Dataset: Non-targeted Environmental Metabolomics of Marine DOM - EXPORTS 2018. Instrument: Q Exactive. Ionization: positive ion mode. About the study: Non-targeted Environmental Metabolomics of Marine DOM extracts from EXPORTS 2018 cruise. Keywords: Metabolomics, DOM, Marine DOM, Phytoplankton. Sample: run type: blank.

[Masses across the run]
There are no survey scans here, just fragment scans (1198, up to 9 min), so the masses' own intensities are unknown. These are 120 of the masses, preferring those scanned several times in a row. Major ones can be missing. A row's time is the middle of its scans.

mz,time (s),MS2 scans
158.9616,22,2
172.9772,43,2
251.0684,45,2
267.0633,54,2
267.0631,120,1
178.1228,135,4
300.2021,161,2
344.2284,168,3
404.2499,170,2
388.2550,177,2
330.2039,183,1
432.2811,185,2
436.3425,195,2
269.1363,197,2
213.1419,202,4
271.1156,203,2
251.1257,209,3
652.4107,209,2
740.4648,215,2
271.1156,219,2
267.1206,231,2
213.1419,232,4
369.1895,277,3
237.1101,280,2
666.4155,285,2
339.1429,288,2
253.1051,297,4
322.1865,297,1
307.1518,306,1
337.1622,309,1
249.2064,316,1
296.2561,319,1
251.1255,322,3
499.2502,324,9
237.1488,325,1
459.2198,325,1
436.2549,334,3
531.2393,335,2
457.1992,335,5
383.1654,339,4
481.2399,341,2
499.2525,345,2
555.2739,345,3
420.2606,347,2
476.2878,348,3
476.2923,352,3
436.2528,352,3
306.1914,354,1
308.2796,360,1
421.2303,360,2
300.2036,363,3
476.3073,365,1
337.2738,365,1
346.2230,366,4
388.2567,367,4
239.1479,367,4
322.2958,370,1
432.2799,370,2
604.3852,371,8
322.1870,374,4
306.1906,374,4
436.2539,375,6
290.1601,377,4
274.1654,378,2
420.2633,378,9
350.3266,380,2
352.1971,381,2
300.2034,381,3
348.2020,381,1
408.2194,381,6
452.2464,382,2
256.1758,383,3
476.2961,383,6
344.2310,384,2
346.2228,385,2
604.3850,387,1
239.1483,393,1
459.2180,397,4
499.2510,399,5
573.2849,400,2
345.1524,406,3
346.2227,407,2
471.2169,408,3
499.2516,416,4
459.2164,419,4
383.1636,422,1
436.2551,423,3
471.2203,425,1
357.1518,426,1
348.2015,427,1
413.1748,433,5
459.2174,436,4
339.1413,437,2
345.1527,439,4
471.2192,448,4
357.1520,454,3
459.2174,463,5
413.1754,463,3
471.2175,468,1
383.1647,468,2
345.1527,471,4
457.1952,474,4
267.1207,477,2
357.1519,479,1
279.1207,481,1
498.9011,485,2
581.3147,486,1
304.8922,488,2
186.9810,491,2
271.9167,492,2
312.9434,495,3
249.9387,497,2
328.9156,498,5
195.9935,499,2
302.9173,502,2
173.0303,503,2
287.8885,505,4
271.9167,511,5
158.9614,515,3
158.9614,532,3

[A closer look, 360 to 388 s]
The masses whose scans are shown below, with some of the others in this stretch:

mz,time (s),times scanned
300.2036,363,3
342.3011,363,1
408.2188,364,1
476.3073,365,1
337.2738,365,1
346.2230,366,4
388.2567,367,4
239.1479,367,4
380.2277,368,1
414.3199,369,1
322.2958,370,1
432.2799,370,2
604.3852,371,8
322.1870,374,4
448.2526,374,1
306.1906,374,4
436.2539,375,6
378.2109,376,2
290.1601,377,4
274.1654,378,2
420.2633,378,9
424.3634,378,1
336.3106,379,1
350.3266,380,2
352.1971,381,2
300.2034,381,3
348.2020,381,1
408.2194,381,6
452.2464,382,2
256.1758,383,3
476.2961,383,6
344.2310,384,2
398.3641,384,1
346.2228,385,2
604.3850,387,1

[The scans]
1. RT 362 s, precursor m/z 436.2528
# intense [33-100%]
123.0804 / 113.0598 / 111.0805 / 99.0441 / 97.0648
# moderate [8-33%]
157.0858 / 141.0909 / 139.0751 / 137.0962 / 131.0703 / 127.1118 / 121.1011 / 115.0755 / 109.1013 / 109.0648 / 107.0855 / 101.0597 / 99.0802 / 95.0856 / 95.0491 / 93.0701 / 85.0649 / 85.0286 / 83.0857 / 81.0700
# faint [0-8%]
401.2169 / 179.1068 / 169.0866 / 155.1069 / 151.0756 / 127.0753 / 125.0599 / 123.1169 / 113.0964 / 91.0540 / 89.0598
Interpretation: Likely formula C20H34O9 ([M+NH4]+, ion C20H38NO9+). (p = 0.86).
Peaks: 81.0700 C6H9+ | 83.0857 C6H11+ | 85.0286 C4H5O2+ | 85.0649 C5H9O+ | 89.0598 C4H9O2+ | 91.0540 C7H7+ | 93.0701 C7H9+ | 95.0491 C6H7O+ | 95.0856 C7H11+ | 97.0648 C6H9O+ | 99.0441 C5H7O2+ | 99.0802 C6H11O+ | 101.0597 C5H9O2+ | 107.0855 C8H11+ | 109.0648 C7H9O+ | 109.1013 C8H13+ | 111.0805 C7H11O+ | 113.0598 C6H9O2+ | 113.0964 C7H13O+ | 115.0755 C6H11O2+ | 121.1011 C9H13+ | 123.1169 C9H15+ | 125.0599 C7H9O2+ | 127.0753 C7H11O2+ | 127.1118 C8H15O+ | 131.0703 C6H11O3+ | 137.0962 C9H13O+ | 139.0751 C8H11O2+ | 141.0909 C8H13O2+ | 151.0756 C9H11O2+ | 155.1069 C9H15O2+ | 157.0858 C8H13O3+ | 169.0866 C9H13O3+ | 179.1068 C11H15O2+ | 401.2169 C20H33O8+

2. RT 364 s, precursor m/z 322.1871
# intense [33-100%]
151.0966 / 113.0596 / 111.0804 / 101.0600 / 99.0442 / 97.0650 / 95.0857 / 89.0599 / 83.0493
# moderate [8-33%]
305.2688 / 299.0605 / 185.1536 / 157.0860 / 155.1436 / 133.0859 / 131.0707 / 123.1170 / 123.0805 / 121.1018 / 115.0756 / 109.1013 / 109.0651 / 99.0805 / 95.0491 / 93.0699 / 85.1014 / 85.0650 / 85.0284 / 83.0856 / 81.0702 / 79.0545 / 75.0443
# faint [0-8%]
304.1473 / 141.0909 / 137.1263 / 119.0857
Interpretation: Likely formula C14H24O7 ([M+NH4]+, ion C14H28NO7+). (p = 0.74).
Peaks: 75.0443 C3H7O2+ | 79.0545 C6H7+ | 81.0702 C6H9+ | 83.0493 C5H7O+ | 83.0856 C6H11+ | 85.0284 C4H5O2+ | 85.0650 C5H9O+ | 85.1014 C6H13+ | 89.0599 C4H9O2+ | 93.0699 C7H9+ | 95.0491 C6H7O+ | 95.0857 C7H11+ | 97.0650 C6H9O+ | 99.0442 C5H7O2+ | 99.0805 C6H11O+ | 101.0600 C5H9O2+ | 109.0651 C7H9O+ | 109.1013 C8H13+ | 111.0804 C7H11O+ | 113.0596 C6H9O2+ | 115.0756 C6H11O2+ | 119.0857 C9H11+ | 121.1018 C9H13+ | 123.1170 C9H15+ | 131.0707 C6H11O3+ | 133.0859 C6H13O3+ | 141.0909 C8H13O2+ | 151.0966 C6H15O4+ | 155.1436 C10H19O+ | 157.0860 C8H13O3+ | 185.1536 C11H21O2+

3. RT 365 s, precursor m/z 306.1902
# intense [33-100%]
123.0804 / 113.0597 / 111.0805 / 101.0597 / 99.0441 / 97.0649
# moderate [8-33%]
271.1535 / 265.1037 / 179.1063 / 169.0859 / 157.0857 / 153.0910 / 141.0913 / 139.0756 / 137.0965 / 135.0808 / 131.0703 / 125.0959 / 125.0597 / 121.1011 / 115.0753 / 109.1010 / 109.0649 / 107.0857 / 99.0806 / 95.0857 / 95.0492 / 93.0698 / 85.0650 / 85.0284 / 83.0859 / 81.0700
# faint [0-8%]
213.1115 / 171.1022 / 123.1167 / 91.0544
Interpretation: Likely formula C14H24O6 ([M+NH4]+, ion C14H28NO6+). (p = 0.83).
Peaks: 81.0700 C6H9+ | 83.0859 C6H11+ | 85.0284 C4H5O2+ | 85.0650 C5H9O+ | 91.0544 C7H7+ | 93.0698 C7H9+ | 95.0492 C6H7O+ | 95.0857 C7H11+ | 97.0649 C6H9O+ | 99.0441 C5H7O2+ | 99.0806 C6H11O+ | 101.0597 C5H9O2+ | 107.0857 C8H11+ | 109.0649 C7H9O+ | 109.1010 C8H13+ | 111.0805 C7H11O+ | 113.0597 C6H9O2+ | 115.0753 C6H11O2+ | 121.1011 C9H13+ | 123.1167 C9H15+ | 125.0597 C7H9O2+ | 125.0959 C8H13O+ | 131.0703 C6H11O3+ | 135.0808 C9H11O+ | 137.0965 C9H13O+ | 139.0756 C8H11O2+ | 141.0913 C8H13O2+ | 153.0910 C9H13O2+ | 157.0857 C8H13O3+ | 171.1022 C9H15O3+ | 179.1063 C11H15O2+ | 213.1115 C11H17O4+ | 271.1535 C14H23O5+

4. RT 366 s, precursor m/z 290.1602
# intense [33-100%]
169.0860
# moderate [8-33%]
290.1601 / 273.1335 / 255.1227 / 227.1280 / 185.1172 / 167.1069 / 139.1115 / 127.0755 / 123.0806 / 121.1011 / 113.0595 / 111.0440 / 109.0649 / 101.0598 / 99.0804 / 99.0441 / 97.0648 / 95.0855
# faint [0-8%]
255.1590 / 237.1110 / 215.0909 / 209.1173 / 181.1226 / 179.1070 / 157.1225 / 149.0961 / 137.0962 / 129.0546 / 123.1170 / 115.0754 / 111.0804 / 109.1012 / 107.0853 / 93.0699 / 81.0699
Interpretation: Composition C13H24NO6+; not identified further. (p = 0.95).
Peaks: 95.0855 C7H11+ | 97.0648 C6H9O+ | 99.0441 C5H7O2+ | 99.0804 C6H11O+ | 101.0598 C5H9O2+ | 109.0649 C7H9O+ | 109.1012 C8H13+ | 111.0440 C6H7O2+ | 111.0804 C7H11O+ | 113.0595 C6H9O2+ | 115.0754 C6H11O2+ | 121.1011 C9H13+ | 123.1170 C9H15+ | 127.0755 C7H11O2+ | 137.0962 C9H13O+ | 139.1115 C9H15O+ | 149.0961 C10H13O+ | 167.1069 C10H15O2+ | 169.0860 C9H13O3+ | 179.1070 C11H15O2+ | 181.1226 C11H17O2+ | 185.1172 C10H17O3+ | 209.1173 C12H17O3+ | 227.1280 C12H19O4+ | 255.1227 C13H19O5+ | 273.1335 C13H21O6+ | 290.1601 precursor

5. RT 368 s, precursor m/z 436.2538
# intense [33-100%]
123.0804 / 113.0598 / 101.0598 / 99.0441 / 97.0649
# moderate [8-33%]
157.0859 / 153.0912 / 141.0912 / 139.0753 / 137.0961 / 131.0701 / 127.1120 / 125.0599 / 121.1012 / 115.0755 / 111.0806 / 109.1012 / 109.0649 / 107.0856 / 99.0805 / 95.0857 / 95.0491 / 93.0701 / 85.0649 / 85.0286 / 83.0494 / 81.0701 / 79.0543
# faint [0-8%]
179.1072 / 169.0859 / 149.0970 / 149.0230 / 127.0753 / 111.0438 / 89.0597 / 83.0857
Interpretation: Likely formula C20H34O9 ([M+NH4]+, ion C20H38NO9+). (p = 0.87).
Peaks: 79.0543 C6H7+ | 81.0701 C6H9+ | 83.0494 C5H7O+ | 83.0857 C6H11+ | 85.0286 C4H5O2+ | 85.0649 C5H9O+ | 89.0597 C4H9O2+ | 93.0701 C7H9+ | 95.0491 C6H7O+ | 95.0857 C7H11+ | 97.0649 C6H9O+ | 99.0441 C5H7O2+ | 99.0805 C6H11O+ | 101.0598 C5H9O2+ | 107.0856 C8H11+ | 109.0649 C7H9O+ | 109.1012 C8H13+ | 111.0438 C6H7O2+ | 111.0806 C7H11O+ | 113.0598 C6H9O2+ | 115.0755 C6H11O2+ | 121.1012 C9H13+ | 125.0599 C7H9O2+ | 127.0753 C7H11O2+ | 127.1120 C8H15O+ | 131.0701 C6H11O3+ | 137.0961 C9H13O+ | 139.0753 C8H11O2+ | 141.0912 C8H13O2+ | 149.0230 C8H5O3+ | 149.0970 C10H13O+ | 153.0912 C9H13O2+ | 157.0859 C8H13O3+ | 169.0859 C9H13O3+ | 179.1072 C11H15O2+

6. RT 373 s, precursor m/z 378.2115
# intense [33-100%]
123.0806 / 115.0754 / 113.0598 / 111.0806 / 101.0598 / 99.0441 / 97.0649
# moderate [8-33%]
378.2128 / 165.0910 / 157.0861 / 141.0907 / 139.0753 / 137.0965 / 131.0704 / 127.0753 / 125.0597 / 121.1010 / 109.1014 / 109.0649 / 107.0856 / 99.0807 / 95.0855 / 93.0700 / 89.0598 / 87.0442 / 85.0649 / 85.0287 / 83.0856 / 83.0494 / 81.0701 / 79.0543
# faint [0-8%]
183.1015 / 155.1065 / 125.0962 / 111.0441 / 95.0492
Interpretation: Composition C17H32NO8+; not identified further. (p = 0.95).
Chance of each structure for C17H28O8 [M+NH4]+: C(OCC(COCC1CO1)(COCC1CO1)COCC1CO1)C1CO1: 25% | none of these: 75%
Peaks: 79.0543 C6H7+ | 81.0701 C6H9+ | 83.0494 C5H7O+ | 83.0856 C6H11+ | 85.0287 C4H5O2+ | 85.0649 C5H9O+ | 87.0442 C4H7O2+ | 89.0598 C4H9O2+ | 93.0700 C7H9+ | 95.0492 C6H7O+ | 95.0855 C7H11+ | 97.0649 C6H9O+ | 99.0441 C5H7O2+ | 99.0807 C6H11O+ | 101.0598 C5H9O2+ | 107.0856 C8H11+ | 109.0649 C7H9O+ | 109.1014 C8H13+ | 111.0441 C6H7O2+ | 111.0806 C7H11O+ | 113.0598 C6H9O2+ | 115.0754 C6H11O2+ | 121.1010 C9H13+ | 125.0597 C7H9O2+ | 125.0962 C8H13O+ | 127.0753 C7H11O2+ | 131.0704 C6H11O3+ | 137.0965 C9H13O+ | 139.0753 C8H11O2+ | 141.0907 C8H13O2+ | 155.1065 C9H15O2+ | 157.0861 C8H13O3+ | 165.0910 C10H13O2+ | 183.1015 C10H15O3+ | 378.2128 precursor

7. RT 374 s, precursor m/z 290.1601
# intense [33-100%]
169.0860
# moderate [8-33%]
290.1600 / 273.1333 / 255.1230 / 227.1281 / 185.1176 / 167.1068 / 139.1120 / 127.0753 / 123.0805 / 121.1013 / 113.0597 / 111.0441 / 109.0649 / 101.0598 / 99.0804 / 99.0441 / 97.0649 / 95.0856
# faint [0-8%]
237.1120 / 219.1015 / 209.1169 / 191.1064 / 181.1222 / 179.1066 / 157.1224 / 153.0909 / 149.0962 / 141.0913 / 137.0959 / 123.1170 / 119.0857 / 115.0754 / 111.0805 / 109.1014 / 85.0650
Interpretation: Composition C13H24NO6+; not identified further. (p = 0.95).
Peaks: 95.0856 C7H11+ | 97.0649 C6H9O+ | 99.0441 C5H7O2+ | 99.0804 C6H11O+ | 101.0598 C5H9O2+ | 109.0649 C7H9O+ | 109.1014 C8H13+ | 111.0441 C6H7O2+ | 111.0805 C7H11O+ | 113.0597 C6H9O2+ | 115.0754 C6H11O2+ | 121.1013 C9H13+ | 123.1170 C9H15+ | 127.0753 C7H11O2+ | 137.0959 C9H13O+ | 139.1120 C9H15O+ | 157.1224 C9H17O2+ | 167.1068 C10H15O2+ | 169.0860 C9H13O3+ | 185.1176 C10H17O3+ | 209.1169 C12H17O3+ | 227.1281 C12H19O4+ | 237.1120 C13H17O4+ | 255.1230 C13H19O5+ | 273.1333 C13H21O6+ | 290.1600 precursor

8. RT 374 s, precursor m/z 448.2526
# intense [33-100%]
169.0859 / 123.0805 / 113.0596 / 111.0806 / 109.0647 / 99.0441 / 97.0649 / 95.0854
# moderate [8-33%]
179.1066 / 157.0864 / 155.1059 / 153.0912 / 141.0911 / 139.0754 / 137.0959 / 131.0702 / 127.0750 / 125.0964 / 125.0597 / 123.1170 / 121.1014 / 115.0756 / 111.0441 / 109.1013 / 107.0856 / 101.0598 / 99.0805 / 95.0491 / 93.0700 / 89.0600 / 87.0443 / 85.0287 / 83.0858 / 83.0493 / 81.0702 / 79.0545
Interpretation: Low-mass fragments fit 157.0864 C8H13O3+, 153.0912 C9H13O2+, 141.0911 C8H13O2+, 137.0959 C9H13O+, 131.0702 C6H11O3+, 127.0750 C7H11O2+, 125.0964 C8H13O+, 125.0597 C7H9O2+, 123.1170 C9H15+, 121.1014 C9H13+, 115.0756 C6H11O2+, 113.0596 C6H9O2+, 111.0806 C7H11O+, 111.0441 C6H7O2+, 109.1013 C8H13+, 109.0647 C7H9O+, 107.0856 C8H11+, 101.0598 C5H9O2+, 99.0805 C6H11O+, 99.0441 C5H7O2+, 97.0649 C6H9O+, 95.0854 C7H11+, 95.0491 C6H7O+, 93.0700 C7H9+, 89.0600 C4H9O2+, 87.0443 C4H7O2+, 85.0287 C4H5O2+, 83.0858 C6H11+, 83.0493 C5H7O+, 81.0702 C6H9+, 79.0545 C6H7+. Ranked ion formulas (unconfirmed): C25H38NO4S+ 0.49. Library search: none.

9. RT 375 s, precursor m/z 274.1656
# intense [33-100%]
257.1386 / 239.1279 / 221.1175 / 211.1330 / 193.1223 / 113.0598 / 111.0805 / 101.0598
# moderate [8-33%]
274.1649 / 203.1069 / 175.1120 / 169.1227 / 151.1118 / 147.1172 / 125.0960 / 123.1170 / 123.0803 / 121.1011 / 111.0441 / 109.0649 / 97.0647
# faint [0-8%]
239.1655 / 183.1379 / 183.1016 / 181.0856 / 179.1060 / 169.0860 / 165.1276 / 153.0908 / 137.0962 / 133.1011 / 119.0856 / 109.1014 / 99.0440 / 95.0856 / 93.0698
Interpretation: Likely formula C13H20O5 ([M+NH4]+, ion C13H24NO5+). (p = 0.98).
Chance of each structure for C13H20O5 [M+NH4]+: CC1CC(C)(C2OC(=O)C(C)C(O)C2C)OC1=O: 31% | CC(=O)C1(C)CC2(O)CC(C)(C(C)=O)OC2(C)O1: 8% | none of these: 61%
Peaks: 93.0698 C7H9+ | 95.0856 C7H11+ | 97.0647 C6H9O+ | 99.0440 C5H7O2+ | 101.0598 C5H9O2+ | 109.0649 C7H9O+ | 109.1014 C8H13+ | 111.0441 C6H7O2+ | 111.0805 C7H11O+ | 113.0598 C6H9O2+ | 119.0856 C9H11+ | 121.1011 C9H13+ | 123.1170 C9H15+ | 125.0960 C8H13O+ | 133.1011 C10H13+ | 137.0962 C9H13O+ | 147.1172 C11H15+ | 151.1118 C10H15O+ | 153.0908 C9H13O2+ | 165.1276 C11H17O+ | 169.0860 C9H13O3+ | 169.1227 C10H17O2+ | 175.1120 C12H15O+ | 179.1060 C11H15O2+ | 181.0856 C10H13O3+ | 183.1016 C10H15O3+ | 183.1379 C11H19O2+ | 193.1223 C12H17O2+ | 203.1069 C13H15O2+ | 211.1330 C12H19O3+ | 221.1175 C13H17O3+ | 239.1279 C13H19O4+ | 257.1386 C13H21O5+ | 274.1649 precursor

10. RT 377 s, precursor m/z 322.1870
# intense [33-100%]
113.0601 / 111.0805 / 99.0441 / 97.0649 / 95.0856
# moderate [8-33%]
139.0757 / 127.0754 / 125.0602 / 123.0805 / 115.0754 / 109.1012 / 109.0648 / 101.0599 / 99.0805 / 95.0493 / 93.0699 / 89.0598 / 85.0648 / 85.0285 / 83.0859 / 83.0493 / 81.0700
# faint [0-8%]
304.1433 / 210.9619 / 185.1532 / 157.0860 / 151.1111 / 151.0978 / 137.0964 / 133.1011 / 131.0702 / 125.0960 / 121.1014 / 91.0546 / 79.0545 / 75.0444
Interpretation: Likely formula C14H24O7 ([M+NH4]+, ion C14H28NO7+). (p = 0.76).
Peaks: 75.0444 C3H7O2+ | 79.0545 C6H7+ | 81.0700 C6H9+ | 83.0493 C5H7O+ | 83.0859 C6H11+ | 85.0285 C4H5O2+ | 85.0648 C5H9O+ | 89.0598 C4H9O2+ | 91.0546 C7H7+ | 93.0699 C7H9+ | 95.0493 C6H7O+ | 95.0856 C7H11+ | 97.0649 C6H9O+ | 99.0441 C5H7O2+ | 99.0805 C6H11O+ | 101.0599 C5H9O2+ | 109.0648 C7H9O+ | 109.1012 C8H13+ | 111.0805 C7H11O+ | 113.0601 C6H9O2+ | 115.0754 C6H11O2+ | 121.1014 C9H13+ | 125.0602 C7H9O2+ | 125.0960 C8H13O+ | 127.0754 C7H11O2+ | 131.0702 C6H11O3+ | 133.1011 C10H13+ | 137.0964 C9H13O+ | 139.0757 C8H11O2+ | 151.1111 C10H15O+ | 157.0860 C8H13O3+ | 185.1532 C11H21O2+

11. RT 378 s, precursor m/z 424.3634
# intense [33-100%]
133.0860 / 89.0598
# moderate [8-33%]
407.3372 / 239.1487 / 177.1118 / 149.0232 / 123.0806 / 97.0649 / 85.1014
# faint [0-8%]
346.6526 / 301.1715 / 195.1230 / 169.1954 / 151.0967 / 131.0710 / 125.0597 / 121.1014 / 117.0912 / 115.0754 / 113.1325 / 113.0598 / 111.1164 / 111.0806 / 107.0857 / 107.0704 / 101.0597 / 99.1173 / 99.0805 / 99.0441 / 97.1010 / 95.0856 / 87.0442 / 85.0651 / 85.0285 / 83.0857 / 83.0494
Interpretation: [M+NH4]+ of C22H46O6; probably Laureth-5, CCCCCCCCCCCCOCCOCCOCCOCCOCCO or a near isomer. (p = 0.79).
Peaks: 85.1014 C6H13+ | 95.0856 C7H11+ | 97.0649 C6H9O+ | 97.1010 C7H13+ | 99.0441 C5H7O2+ | 101.0597 C5H9O2+ | 107.0704 C4H11O3+ | 113.0598 C6H9O2+ | 115.0754 C6H11O2+ | 151.0967 C6H15O4+ | 239.1487 C10H23O6+ | 407.3372 C22H47O6+

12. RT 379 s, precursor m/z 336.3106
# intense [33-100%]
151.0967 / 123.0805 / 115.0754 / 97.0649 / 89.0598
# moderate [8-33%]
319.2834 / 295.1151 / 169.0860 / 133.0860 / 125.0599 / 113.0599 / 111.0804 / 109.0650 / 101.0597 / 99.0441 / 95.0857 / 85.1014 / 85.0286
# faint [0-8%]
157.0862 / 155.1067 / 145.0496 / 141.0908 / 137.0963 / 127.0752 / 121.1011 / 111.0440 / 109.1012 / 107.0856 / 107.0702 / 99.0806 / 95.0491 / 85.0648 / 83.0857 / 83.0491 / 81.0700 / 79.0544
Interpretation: [M+NH4]+ of C18H38O4; probably Triethylene Glycol Monododecyl Ether, CCCCCCCCCCCCOCCOCCOCCO or a near isomer. (p = 0.79).
Chance of each structure for C18H38O4 [M+NH4]+: Triethylene Glycol Monododecyl Ether, CCCCCCCCCCCCOCCOCCOCCO: 35% | none of these: 65%
Peaks: 79.0544 C6H7+ | 81.0700 C6H9+ | 83.0857 C6H11+ | 85.0286 C4H5O2+ | 85.0648 C5H9O+ | 85.1014 C6H13+ | 95.0491 C6H7O+ | 95.0857 C7H11+ | 97.0649 C6H9O+ | 99.0441 C5H7O2+ | 99.0806 C6H11O+ | 101.0597 C5H9O2+ | 107.0702 C4H11O3+ | 107.0856 C8H11+ | 109.0650 C7H9O+ | 109.1012 C8H13+ | 111.0804 C7H11O+ | 113.0599 C6H9O2+ | 115.0754 C6H11O2+ | 121.1011 C9H13+ | 127.0752 C7H11O2+ | 137.0963 C9H13O+ | 141.0908 C8H13O2+ | 151.0967 C6H15O4+

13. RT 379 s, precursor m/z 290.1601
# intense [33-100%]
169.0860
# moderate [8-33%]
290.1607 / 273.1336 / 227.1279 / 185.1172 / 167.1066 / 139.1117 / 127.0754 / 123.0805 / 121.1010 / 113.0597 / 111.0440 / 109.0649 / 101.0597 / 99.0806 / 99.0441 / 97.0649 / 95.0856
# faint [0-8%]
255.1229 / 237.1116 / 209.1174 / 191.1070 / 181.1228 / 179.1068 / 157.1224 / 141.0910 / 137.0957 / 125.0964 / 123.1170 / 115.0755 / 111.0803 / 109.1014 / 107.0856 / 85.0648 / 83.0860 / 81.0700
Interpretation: Composition C13H24NO6+; not identified further. (p = 0.99).
Peaks: 81.0700 C6H9+ | 85.0648 C5H9O+ | 95.0856 C7H11+ | 97.0649 C6H9O+ | 99.0441 C5H7O2+ | 99.0806 C6H11O+ | 101.0597 C5H9O2+ | 109.0649 C7H9O+ | 109.1014 C8H13+ | 111.0440 C6H7O2+ | 111.0803 C7H11O+ | 113.0597 C6H9O2+ | 115.0755 C6H11O2+ | 121.1010 C9H13+ | 123.1170 C9H15+ | 127.0754 C7H11O2+ | 137.0957 C9H13O+ | 139.1117 C9H15O+ | 141.0910 C8H13O2+ | 157.1224 C9H17O2+ | 167.1066 C10H15O2+ | 169.0860 C9H13O3+ | 179.1068 C11H15O2+ | 185.1172 C10H17O3+ | 209.1174 C12H17O3+ | 227.1279 C12H19O4+ | 237.1116 C13H17O4+ | 255.1229 C13H19O5+ | 273.1336 C13H21O6+ | 290.1607 precursor

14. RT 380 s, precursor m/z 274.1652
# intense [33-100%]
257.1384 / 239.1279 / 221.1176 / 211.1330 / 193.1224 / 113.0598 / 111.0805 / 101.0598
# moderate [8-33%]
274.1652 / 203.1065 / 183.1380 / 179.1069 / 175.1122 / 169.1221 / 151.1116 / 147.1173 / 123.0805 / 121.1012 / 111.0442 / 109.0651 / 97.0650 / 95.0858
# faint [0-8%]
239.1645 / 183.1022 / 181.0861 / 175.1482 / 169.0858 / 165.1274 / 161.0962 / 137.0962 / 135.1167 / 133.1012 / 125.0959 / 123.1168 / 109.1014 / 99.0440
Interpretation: Composition C13H24NO5+; not identified further. (p = 1.00).
Peaks: 95.0858 C7H11+ | 97.0650 C6H9O+ | 99.0440 C5H7O2+ | 101.0598 C5H9O2+ | 109.0651 C7H9O+ | 109.1014 C8H13+ | 111.0442 C6H7O2+ | 111.0805 C7H11O+ | 113.0598 C6H9O2+ | 121.1012 C9H13+ | 123.1168 C9H15+ | 125.0959 C8H13O+ | 133.1012 C10H13+ | 135.1167 C10H15+ | 137.0962 C9H13O+ | 147.1173 C11H15+ | 151.1116 C10H15O+ | 161.0962 C11H13O+ | 165.1274 C11H17O+ | 169.0858 C9H13O3+ | 169.1221 C10H17O2+ | 175.1122 C12H15O+ | 179.1069 C11H15O2+ | 181.0861 C10H13O3+ | 183.1022 C10H15O3+ | 183.1380 C11H19O2+ | 193.1224 C12H17O2+ | 203.1065 C13H15O2+ | 211.1330 C12H19O3+ | 221.1176 C13H17O3+ | 239.1279 C13H19O4+ | 257.1384 C13H21O5+ | 274.1652 precursor

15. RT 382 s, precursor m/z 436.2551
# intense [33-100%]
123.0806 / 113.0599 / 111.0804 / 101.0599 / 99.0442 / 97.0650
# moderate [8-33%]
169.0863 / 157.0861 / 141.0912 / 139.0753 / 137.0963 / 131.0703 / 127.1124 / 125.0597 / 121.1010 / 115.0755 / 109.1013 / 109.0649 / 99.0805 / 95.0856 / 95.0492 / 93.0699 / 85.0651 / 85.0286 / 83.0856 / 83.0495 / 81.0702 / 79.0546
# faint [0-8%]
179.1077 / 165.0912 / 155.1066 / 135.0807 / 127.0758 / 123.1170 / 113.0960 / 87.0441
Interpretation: Likely formula C20H34O9 ([M+NH4]+, ion C20H38NO9+). (p = 0.87).
Peaks: 79.0546 C6H7+ | 81.0702 C6H9+ | 83.0495 C5H7O+ | 83.0856 C6H11+ | 85.0286 C4H5O2+ | 85.0651 C5H9O+ | 87.0441 C4H7O2+ | 93.0699 C7H9+ | 95.0492 C6H7O+ | 95.0856 C7H11+ | 97.0650 C6H9O+ | 99.0442 C5H7O2+ | 99.0805 C6H11O+ | 101.0599 C5H9O2+ | 109.0649 C7H9O+ | 109.1013 C8H13+ | 111.0804 C7H11O+ | 113.0599 C6H9O2+ | 113.0960 C7H13O+ | 115.0755 C6H11O2+ | 121.1010 C9H13+ | 123.1170 C9H15+ | 125.0597 C7H9O2+ | 127.0758 C7H11O2+ | 127.1124 C8H15O+ | 131.0703 C6H11O3+ | 135.0807 C9H11O+ | 137.0963 C9H13O+ | 139.0753 C8H11O2+ | 141.0912 C8H13O2+ | 155.1066 C9H15O2+ | 157.0861 C8H13O3+ | 165.0912 C10H13O2+ | 169.0863 C9H13O3+ | 179.1077 C11H15O2+

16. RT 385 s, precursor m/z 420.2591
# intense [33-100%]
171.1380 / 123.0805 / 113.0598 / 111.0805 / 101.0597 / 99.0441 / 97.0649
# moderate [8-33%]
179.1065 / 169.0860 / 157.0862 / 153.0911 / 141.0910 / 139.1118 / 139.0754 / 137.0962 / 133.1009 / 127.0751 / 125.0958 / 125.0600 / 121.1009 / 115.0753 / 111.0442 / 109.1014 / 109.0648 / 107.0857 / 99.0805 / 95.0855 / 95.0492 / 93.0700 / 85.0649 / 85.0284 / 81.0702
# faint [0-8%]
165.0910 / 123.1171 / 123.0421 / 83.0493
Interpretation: Likely formula C20H34O8 ([M+NH4]+, ion C20H38NO8+). (p = 0.91).
Peaks: 81.0702 C6H9+ | 83.0493 C5H7O+ | 85.0284 C4H5O2+ | 85.0649 C5H9O+ | 93.0700 C7H9+ | 95.0492 C6H7O+ | 95.0855 C7H11+ | 97.0649 C6H9O+ | 99.0441 C5H7O2+ | 99.0805 C6H11O+ | 101.0597 C5H9O2+ | 107.0857 C8H11+ | 109.0648 C7H9O+ | 109.1014 C8H13+ | 111.0442 C6H7O2+ | 111.0805 C7H11O+ | 113.0598 C6H9O2+ | 115.0753 C6H11O2+ | 121.1009 C9H13+ | 123.1171 C9H15+ | 125.0600 C7H9O2+ | 125.0958 C8H13O+ | 127.0751 C7H11O2+ | 133.1009 C10H13+ | 137.0962 C9H13O+ | 139.0754 C8H11O2+ | 139.1118 C9H15O+ | 141.0910 C8H13O2+ | 153.0911 C9H13O2+ | 157.0862 C8H13O3+ | 165.0910 C10H13O2+ | 169.0860 C9H13O3+ | 171.1380 C10H19O2+ | 179.1065 C11H15O2+

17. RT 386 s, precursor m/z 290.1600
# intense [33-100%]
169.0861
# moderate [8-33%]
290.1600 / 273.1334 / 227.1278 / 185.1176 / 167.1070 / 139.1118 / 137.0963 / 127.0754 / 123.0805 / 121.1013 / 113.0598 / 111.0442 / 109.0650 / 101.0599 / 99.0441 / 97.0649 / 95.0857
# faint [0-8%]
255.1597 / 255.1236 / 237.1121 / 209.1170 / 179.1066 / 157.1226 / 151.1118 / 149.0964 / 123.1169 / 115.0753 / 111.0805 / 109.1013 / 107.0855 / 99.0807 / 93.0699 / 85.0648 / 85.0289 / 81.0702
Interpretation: Composition C13H24NO6+; not identified further. (p = 0.99).
Peaks: 85.0648 C5H9O+ | 93.0699 C7H9+ | 95.0857 C7H11+ | 97.0649 C6H9O+ | 99.0441 C5H7O2+ | 99.0807 C6H11O+ | 101.0599 C5H9O2+ | 109.0650 C7H9O+ | 109.1013 C8H13+ | 111.0442 C6H7O2+ | 113.0598 C6H9O2+ | 115.0753 C6H11O2+ | 121.1013 C9H13+ | 123.1169 C9H15+ | 127.0754 C7H11O2+ | 137.0963 C9H13O+ | 139.1118 C9H15O+ | 149.0964 C10H13O+ | 157.1226 C9H17O2+ | 167.1070 C10H15O2+ | 169.0861 C9H13O3+ | 185.1176 C10H17O3+ | 209.1170 C12H17O3+ | 227.1278 C12H19O4+ | 255.1236 C13H19O5+ | 273.1334 C13H21O6+ | 290.1600 precursor

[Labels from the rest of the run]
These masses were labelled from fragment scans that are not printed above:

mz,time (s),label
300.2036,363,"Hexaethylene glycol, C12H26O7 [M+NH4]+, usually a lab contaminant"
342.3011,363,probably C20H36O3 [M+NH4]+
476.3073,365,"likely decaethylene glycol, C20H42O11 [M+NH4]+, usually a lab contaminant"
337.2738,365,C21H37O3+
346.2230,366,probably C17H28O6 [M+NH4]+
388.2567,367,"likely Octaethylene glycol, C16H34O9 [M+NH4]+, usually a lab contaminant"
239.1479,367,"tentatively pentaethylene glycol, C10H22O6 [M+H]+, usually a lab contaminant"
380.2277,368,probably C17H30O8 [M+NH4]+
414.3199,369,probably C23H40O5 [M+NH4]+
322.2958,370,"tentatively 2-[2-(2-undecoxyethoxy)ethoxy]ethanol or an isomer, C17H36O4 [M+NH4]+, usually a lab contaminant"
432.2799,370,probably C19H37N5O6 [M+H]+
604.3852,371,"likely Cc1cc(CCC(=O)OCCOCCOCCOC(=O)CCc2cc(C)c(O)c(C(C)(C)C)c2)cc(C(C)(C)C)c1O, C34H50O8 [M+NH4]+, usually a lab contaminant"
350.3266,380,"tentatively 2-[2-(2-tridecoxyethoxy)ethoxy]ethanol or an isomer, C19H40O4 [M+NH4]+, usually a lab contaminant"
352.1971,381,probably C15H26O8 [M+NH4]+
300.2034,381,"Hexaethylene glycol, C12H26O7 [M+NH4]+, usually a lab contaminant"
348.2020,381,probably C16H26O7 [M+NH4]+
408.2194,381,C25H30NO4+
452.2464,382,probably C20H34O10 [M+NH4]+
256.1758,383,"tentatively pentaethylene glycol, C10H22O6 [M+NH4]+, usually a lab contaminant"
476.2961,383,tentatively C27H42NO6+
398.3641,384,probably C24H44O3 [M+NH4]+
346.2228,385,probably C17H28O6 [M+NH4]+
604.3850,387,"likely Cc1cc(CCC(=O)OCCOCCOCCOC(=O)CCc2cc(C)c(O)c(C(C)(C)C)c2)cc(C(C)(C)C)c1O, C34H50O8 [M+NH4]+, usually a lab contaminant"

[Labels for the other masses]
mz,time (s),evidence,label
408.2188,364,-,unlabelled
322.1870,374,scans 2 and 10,probably C14H24O7 [M+NH4]+
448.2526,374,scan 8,unlabelled
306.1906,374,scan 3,probably C14H24O6 [M+NH4]+
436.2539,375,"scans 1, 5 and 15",probably C20H34O9 [M+NH4]+
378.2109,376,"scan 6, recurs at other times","C17H32NO8+ (perhaps background, or a peak's tail)"
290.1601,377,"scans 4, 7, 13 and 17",C13H24NO6+
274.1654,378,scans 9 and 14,probably C13H20O5 [M+NH4]+
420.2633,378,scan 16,probably C20H34O8 [M+NH4]+
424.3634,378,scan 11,"likely Laureth-5 or an isomer, C22H46O6 [M+NH4]+, usually a lab contaminant"
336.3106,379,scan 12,"likely Triethylene Glycol Monododecyl Ether or an isomer, C18H38O4 [M+NH4]+, usually a lab contaminant"
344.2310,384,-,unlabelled